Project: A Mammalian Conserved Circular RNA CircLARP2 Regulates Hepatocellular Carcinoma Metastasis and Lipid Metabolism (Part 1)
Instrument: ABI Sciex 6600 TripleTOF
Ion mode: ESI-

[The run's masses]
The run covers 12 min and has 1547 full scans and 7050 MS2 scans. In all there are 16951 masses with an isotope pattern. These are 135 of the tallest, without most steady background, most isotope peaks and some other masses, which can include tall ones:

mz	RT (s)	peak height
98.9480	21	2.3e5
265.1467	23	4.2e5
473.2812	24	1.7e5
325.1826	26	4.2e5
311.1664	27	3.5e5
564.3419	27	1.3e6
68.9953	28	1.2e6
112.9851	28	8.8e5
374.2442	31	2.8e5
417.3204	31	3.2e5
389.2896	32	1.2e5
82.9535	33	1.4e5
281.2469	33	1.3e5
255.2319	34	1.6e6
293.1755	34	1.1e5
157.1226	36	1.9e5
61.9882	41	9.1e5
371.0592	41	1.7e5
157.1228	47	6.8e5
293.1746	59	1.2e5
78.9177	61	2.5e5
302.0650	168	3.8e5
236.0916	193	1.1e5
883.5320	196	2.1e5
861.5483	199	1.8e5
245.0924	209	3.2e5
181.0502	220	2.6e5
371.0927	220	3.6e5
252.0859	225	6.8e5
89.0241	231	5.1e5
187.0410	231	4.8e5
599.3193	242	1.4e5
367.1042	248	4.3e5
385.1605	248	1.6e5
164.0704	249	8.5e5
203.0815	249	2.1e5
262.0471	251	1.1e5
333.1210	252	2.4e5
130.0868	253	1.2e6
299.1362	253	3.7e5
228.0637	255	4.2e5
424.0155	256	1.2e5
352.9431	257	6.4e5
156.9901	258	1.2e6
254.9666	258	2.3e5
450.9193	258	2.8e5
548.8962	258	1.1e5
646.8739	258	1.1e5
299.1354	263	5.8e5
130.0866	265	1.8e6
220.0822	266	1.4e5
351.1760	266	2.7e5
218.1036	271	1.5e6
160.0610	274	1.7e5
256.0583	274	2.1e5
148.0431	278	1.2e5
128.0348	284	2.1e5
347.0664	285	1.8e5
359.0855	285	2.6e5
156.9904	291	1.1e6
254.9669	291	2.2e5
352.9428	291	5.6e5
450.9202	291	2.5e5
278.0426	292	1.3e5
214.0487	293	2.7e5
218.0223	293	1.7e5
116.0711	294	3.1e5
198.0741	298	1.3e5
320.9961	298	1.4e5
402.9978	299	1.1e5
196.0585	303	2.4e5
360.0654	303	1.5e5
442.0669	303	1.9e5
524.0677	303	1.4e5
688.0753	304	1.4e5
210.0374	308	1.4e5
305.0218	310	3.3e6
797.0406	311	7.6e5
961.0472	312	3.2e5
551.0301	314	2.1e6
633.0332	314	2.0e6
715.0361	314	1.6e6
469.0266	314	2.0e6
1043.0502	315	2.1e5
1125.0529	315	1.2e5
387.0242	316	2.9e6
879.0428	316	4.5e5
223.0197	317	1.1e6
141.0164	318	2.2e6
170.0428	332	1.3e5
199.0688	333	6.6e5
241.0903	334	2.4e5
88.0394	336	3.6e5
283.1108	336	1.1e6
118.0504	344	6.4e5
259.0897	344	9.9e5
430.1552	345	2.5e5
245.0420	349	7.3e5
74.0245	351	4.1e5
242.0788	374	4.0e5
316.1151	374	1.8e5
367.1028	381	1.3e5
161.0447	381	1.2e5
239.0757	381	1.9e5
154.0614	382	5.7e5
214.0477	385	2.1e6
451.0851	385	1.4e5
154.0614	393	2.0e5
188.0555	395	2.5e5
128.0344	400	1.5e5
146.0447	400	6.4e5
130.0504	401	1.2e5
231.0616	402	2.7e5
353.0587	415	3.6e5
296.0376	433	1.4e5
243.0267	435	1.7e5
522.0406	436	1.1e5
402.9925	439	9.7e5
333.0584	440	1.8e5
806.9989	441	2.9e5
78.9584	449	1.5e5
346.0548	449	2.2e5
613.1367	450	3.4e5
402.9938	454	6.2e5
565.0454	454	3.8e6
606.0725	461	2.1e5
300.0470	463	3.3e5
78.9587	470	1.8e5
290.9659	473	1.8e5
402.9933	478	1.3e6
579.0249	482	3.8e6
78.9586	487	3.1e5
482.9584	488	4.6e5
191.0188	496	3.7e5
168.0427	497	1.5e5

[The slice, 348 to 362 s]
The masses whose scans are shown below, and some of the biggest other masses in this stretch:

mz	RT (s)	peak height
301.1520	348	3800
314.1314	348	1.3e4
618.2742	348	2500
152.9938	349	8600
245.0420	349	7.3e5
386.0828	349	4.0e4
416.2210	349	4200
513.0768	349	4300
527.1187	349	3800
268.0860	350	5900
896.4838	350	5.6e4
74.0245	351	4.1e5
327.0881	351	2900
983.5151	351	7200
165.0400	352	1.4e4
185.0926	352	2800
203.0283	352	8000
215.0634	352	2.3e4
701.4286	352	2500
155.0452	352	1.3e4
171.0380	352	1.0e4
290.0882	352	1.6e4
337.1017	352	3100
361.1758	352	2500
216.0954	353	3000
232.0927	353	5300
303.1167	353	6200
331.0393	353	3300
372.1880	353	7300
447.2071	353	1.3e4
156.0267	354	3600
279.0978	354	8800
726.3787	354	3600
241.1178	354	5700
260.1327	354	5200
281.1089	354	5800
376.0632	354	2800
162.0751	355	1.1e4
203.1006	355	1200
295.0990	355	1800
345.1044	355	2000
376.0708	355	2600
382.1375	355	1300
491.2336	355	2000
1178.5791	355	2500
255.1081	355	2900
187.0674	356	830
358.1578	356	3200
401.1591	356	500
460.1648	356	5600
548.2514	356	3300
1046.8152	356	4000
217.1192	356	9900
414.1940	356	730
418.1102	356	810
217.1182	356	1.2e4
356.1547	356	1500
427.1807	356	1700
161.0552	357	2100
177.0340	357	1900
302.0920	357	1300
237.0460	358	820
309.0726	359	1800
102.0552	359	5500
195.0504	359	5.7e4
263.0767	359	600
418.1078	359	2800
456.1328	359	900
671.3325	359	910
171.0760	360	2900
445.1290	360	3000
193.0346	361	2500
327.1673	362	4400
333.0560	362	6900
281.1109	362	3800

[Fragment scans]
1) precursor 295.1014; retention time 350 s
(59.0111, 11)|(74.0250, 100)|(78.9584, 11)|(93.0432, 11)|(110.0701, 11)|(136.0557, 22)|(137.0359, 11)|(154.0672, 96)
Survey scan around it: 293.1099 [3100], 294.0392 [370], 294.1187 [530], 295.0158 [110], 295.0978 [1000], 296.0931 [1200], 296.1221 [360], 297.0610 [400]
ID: Tentative composition C12H15N4O5-. A better scan would help confirm this. Estimated probability 0.77.

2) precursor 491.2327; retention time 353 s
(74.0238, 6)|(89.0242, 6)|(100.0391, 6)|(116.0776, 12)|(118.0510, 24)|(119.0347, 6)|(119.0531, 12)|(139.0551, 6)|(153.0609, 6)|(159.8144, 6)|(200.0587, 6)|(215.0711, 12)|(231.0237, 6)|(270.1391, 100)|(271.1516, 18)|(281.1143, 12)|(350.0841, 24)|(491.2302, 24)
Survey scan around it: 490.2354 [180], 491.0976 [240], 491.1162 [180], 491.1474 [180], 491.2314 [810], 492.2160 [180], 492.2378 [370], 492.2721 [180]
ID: By mass alone: 118.0510 C4H8NO3-, 89.0242 C3H5O3-, 74.0238 C2H4NO2-. Formula: undetermined. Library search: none. The spectrum may be mixed.

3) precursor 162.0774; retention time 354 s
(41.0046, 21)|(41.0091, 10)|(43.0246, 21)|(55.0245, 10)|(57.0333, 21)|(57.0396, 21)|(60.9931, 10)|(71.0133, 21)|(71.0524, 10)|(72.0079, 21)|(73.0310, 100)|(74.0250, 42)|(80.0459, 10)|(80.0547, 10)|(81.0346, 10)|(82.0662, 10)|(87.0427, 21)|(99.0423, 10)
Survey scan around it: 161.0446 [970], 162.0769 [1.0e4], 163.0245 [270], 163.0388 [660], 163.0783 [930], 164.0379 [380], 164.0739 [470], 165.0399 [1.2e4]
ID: Losses from the precursor: C3H9NO2 to 71.0133. Tentative composition C6H12NO4-.

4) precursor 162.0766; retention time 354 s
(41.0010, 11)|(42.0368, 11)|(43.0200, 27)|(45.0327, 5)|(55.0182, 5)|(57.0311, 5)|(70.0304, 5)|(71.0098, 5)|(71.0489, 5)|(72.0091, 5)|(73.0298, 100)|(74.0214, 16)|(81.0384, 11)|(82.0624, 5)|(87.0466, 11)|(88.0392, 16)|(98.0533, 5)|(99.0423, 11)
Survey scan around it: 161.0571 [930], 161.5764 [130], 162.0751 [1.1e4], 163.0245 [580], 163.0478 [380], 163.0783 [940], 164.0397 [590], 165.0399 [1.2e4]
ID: Tentative composition C6H12NO4-. A better scan would help confirm this. Estimated probability 0.88.

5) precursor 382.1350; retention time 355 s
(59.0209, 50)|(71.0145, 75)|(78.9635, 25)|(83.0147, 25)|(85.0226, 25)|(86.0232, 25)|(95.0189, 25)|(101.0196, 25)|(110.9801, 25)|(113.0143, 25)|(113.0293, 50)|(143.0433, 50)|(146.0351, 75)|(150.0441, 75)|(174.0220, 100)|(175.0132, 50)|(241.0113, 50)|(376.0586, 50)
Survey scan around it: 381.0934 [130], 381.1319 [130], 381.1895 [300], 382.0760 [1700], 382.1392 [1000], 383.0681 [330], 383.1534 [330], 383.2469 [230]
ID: Tentative composition C14H24NO11-. A better scan would help confirm this. Much of the strong signal is not assigned to this ion.

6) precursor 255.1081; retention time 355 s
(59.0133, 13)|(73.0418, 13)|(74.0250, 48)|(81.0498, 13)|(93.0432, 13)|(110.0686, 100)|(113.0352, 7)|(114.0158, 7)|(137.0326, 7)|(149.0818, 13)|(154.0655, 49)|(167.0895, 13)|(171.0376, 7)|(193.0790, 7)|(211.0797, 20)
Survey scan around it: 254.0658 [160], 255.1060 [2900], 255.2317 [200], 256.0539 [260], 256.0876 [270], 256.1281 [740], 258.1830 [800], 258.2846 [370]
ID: The ion is C10H15N4O4-.

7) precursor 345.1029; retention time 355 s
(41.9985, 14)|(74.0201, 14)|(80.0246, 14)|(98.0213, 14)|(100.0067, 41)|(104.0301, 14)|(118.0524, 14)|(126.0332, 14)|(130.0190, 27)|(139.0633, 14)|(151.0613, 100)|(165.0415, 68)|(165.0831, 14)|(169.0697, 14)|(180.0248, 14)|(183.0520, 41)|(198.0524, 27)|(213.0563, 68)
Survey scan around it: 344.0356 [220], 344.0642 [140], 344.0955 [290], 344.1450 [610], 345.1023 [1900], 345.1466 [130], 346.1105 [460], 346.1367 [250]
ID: Losses from the precursor: C6H10O5 to 183.0520, C6H8O6 to 169.0697, C6H12O6 to 165.0415. Formula candidates: C16H17N4O3S- 0.42. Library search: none.

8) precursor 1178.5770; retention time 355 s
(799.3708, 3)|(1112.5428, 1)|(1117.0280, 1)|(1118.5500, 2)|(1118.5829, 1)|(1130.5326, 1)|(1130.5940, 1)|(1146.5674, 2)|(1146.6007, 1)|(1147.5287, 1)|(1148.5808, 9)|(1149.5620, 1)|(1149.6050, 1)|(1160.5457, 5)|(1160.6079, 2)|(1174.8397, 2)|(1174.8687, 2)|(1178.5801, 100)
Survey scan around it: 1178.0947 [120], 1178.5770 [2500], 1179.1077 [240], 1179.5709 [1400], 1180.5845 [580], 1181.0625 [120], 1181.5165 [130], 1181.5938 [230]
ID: Losses from the precursor: CH5N to 1147.5287, C2H4O2 to 1118.5500. Formula: undetermined. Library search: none.

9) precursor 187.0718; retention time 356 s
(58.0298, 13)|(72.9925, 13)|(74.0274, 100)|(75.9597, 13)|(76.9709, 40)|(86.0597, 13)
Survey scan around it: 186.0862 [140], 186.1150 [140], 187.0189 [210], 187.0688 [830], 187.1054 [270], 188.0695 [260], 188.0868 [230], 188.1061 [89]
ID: Losses from the precursor: C5H7NO3 to 58.0298. Tentative composition C7H11N2O4-. Much of the strong signal is not assigned to this ion.

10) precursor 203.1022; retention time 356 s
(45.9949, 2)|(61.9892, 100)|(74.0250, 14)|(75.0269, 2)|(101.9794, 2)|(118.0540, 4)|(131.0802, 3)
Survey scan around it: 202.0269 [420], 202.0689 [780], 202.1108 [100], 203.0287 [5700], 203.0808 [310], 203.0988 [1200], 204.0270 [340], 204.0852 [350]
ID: The ion is C8H15N2O4-. Estimated probability 0.97. Class: Carboxylic acids and derivatives.

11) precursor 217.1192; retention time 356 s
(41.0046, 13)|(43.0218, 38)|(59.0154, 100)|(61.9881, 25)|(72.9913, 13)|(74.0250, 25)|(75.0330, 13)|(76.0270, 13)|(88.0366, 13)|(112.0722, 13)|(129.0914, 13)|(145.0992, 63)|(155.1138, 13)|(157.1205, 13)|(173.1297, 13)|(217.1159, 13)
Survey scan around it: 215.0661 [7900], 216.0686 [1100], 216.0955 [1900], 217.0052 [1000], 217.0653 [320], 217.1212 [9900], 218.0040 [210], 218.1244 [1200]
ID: Losses from the precursor: CO2 to 173.1297. The ion is C9H17N2O4-. A better scan would help confirm this.

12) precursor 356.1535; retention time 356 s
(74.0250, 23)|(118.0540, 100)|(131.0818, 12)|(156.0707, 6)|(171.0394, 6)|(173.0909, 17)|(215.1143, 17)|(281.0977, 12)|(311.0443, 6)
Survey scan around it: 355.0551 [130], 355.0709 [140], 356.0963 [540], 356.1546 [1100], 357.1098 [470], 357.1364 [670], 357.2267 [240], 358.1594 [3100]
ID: By mass alone: 131.0818 C5H11N2O2-, 74.0250 C2H4NO2-. Possible markers: 74.0250 (glycinate). Formula: undetermined. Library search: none.

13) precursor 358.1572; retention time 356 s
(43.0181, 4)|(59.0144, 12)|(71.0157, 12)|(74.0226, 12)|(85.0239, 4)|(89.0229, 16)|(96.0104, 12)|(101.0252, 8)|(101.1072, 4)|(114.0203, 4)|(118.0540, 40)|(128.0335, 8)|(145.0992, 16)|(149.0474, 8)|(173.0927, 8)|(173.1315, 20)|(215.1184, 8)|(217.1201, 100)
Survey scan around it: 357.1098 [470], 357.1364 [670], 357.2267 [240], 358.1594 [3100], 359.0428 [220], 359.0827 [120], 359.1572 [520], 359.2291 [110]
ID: By mass alone: 96.0104 C4H2NO2-, 59.0144 C2H3O2-. Formula: undetermined. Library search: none.

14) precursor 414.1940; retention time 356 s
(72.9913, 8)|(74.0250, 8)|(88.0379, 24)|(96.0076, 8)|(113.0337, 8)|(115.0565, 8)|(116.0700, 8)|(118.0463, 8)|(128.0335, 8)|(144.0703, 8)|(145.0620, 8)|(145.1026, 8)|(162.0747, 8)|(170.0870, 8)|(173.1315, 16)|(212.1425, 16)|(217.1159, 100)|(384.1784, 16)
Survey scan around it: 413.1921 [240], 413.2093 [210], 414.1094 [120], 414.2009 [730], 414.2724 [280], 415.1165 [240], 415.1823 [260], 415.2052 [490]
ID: By mass alone: 145.1026 C11H13-, 74.0250 C2H4NO2-. Formula: undetermined. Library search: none.

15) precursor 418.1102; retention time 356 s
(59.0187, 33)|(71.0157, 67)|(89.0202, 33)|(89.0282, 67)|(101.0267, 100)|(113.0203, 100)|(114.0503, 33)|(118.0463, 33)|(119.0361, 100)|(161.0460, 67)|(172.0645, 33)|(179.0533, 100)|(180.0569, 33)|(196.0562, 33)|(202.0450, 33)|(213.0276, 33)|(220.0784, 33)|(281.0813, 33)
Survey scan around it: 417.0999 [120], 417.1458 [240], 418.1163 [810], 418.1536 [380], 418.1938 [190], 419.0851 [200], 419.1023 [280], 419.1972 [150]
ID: Tentative composition C14H25ClNO11-. Much of the strong signal is not assigned to this ion.

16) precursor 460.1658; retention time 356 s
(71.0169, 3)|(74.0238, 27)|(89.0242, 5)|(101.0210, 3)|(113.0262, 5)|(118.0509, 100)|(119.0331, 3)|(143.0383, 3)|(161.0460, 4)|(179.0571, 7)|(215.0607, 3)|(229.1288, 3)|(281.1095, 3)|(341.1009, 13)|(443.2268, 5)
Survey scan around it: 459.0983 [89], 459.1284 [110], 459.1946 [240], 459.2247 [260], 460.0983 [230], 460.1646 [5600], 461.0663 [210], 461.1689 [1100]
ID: Tentative composition C16H30NO14-. Estimated probability 0.57.

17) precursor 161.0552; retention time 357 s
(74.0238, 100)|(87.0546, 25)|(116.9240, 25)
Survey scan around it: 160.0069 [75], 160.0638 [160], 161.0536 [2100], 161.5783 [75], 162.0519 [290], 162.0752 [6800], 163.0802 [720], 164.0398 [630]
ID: Losses from the precursor: C2H2O3 to 87.0546. Ion C5H9N2O4-, likely [M-H]- of C5H10N2O4; structure open. Estimated probability 0.88. Class: Carboxylic acids and derivatives. A better scan would help confirm this.
Chance of each structure for C5H10N2O4 [M-H]-: Serylglycine, NC(CO)C(=O)NCC(=O)O, p=0.23; Glycyl-serine, NCC(=O)NC(CO)C(=O)O, p=0.09; none of these, p=0.68

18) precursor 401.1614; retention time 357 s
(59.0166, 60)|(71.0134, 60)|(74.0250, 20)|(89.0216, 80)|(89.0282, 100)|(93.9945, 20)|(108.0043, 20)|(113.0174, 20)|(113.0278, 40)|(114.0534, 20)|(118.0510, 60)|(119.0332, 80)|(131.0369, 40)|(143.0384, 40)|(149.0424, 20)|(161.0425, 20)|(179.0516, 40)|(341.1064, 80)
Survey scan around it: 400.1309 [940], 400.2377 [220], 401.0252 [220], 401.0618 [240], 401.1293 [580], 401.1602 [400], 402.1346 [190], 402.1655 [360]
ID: By mass alone: 118.0510 C4H8NO3-, 74.0250 C2H4NO2-, 71.0134 C3H3O2-. Possible markers: 74.0250 (glycinate). Formula: undetermined. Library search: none. The spectrum may be mixed.

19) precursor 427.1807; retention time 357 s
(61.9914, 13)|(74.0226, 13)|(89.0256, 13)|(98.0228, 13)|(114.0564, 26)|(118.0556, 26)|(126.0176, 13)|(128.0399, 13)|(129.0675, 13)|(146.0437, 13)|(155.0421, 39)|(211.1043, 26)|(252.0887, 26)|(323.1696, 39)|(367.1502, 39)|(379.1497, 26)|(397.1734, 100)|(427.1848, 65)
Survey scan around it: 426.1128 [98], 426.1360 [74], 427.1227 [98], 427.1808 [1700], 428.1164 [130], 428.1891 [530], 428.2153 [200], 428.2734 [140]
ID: By mass alone: 114.0564 C5H8NO2-. Formula candidates: C22H27N4O3S- 0.21. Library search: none.

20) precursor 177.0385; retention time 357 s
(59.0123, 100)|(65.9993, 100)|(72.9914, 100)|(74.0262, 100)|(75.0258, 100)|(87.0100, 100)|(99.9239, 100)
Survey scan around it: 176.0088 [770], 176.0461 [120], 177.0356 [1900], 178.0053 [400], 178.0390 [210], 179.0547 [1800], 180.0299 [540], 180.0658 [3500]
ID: Tentative composition C6H9O6-. A better scan would help confirm this. Much of the strong signal is not assigned to this ion.

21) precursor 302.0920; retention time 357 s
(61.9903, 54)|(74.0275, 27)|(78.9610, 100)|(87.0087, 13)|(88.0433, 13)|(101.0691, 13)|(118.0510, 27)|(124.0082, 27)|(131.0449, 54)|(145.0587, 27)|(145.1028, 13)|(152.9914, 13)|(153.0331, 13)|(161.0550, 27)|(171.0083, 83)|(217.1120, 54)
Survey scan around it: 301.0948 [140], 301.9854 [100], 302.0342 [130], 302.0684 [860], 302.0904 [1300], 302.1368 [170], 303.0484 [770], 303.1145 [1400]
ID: By mass alone: 118.0510 C4H8NO3-, 87.0087 C3H3O3-. Formula: undetermined. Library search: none. The spectrum may be mixed.

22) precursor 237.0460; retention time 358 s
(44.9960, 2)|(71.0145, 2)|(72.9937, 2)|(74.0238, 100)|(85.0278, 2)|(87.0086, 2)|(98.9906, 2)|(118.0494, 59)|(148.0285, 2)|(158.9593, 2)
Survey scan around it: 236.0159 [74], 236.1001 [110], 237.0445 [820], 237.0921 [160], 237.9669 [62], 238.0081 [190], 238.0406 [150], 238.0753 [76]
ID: Formula candidates: C9H9N4O2S- 0.10. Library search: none.

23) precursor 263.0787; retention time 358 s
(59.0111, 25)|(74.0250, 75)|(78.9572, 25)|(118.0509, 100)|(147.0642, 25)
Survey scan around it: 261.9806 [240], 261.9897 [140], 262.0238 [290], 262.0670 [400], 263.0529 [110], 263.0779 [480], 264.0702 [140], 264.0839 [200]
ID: By mass alone: 118.0509 C4H8NO3-, 74.0250 C2H4NO2-. Possible markers: 74.0250 (glycinate). Formula: undetermined. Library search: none. The spectrum may be mixed.

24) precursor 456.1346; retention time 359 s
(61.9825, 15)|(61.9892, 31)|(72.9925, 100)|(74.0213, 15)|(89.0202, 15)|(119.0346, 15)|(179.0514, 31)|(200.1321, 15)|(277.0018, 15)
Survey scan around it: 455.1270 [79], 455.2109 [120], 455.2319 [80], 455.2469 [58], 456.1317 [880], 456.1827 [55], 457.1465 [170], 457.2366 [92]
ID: By mass alone: 72.9925 C2HO3-. Formula: undetermined. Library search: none.

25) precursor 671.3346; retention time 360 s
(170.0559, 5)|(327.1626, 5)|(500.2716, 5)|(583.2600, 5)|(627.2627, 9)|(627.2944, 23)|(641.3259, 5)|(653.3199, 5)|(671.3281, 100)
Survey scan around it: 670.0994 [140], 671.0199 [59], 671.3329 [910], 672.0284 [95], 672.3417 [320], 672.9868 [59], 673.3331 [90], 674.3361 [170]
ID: Losses from the precursor: CH2O to 641.3259. By mass alone: 170.0559 C6H8N3O3-. Formula: undetermined. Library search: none.

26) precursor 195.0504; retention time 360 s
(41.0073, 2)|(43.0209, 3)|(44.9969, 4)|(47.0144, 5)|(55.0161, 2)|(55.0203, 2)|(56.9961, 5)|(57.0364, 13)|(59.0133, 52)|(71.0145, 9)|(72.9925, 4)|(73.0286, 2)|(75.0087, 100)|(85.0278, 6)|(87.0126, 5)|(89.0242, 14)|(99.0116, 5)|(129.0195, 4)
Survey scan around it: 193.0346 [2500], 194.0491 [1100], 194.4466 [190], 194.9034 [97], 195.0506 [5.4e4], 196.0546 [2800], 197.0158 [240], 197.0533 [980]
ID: C6H12O7, [M-H]-: Gluconic acid or an isomer (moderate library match). O=C(O)C(O)C(O)C(O)C(O)CO Isomers are not excluded. Compound class: Organic oxygen compounds / Organooxygen compounds.

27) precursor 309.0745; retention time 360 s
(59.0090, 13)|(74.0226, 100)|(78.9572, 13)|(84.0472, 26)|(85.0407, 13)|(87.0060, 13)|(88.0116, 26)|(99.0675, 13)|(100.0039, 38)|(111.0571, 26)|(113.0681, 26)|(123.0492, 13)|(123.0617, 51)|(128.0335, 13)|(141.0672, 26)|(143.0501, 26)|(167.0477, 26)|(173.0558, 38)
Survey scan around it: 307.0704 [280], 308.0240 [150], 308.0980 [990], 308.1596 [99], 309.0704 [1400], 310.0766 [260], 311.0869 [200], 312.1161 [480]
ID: By mass alone: 173.0558 C6H9N2O4-, 111.0571 C5H7N2O-, 100.0039 C3H2NO3-, 85.0407 C3H5N2O-. Formula: undetermined. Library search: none.

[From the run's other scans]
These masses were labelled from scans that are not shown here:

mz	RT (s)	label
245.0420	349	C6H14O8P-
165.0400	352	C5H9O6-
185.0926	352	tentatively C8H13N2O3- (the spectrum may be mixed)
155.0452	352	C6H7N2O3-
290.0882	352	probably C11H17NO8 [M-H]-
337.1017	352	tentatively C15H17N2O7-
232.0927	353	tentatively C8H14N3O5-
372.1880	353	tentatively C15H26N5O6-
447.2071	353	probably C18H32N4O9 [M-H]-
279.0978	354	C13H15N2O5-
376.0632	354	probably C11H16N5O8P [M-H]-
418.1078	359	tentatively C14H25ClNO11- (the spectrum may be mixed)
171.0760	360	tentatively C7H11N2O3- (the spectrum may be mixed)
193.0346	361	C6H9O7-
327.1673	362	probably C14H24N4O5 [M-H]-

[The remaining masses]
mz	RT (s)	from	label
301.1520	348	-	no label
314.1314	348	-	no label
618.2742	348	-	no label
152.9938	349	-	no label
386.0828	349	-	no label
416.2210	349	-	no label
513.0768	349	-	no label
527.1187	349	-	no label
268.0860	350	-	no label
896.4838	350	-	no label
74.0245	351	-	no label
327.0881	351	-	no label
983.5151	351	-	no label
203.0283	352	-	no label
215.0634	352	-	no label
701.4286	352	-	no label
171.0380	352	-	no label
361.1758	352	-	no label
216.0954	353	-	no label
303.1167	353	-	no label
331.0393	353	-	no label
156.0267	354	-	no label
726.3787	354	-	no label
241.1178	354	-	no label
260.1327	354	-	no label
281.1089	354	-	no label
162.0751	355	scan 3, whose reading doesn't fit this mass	no label
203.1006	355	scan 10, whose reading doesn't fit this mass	no label
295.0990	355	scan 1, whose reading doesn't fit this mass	no label
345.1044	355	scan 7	no label
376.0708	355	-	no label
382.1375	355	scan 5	tentatively C14H24NO11- (the spectrum may be mixed)
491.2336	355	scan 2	no label
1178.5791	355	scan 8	no label
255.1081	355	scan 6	probably C10H15N4O4-
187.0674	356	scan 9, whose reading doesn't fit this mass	no label
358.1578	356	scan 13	no label
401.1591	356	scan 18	no label
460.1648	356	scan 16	tentatively C16H30NO14-
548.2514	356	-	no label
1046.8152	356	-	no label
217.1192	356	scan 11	probably C9H17N2O4-
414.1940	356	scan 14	no label
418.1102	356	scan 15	tentatively C14H25ClNO11- (the spectrum may be mixed)
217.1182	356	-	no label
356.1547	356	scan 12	no label
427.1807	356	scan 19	no label
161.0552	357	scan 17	probably C5H10N2O4 [M-H]-
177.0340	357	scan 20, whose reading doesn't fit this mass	no label
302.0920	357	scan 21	no label
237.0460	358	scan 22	no label
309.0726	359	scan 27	no label
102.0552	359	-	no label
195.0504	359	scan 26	tentatively Gluconic acid or an isomer, C6H12O7 [M-H]-
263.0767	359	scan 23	no label
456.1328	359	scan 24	no label
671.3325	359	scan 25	no label
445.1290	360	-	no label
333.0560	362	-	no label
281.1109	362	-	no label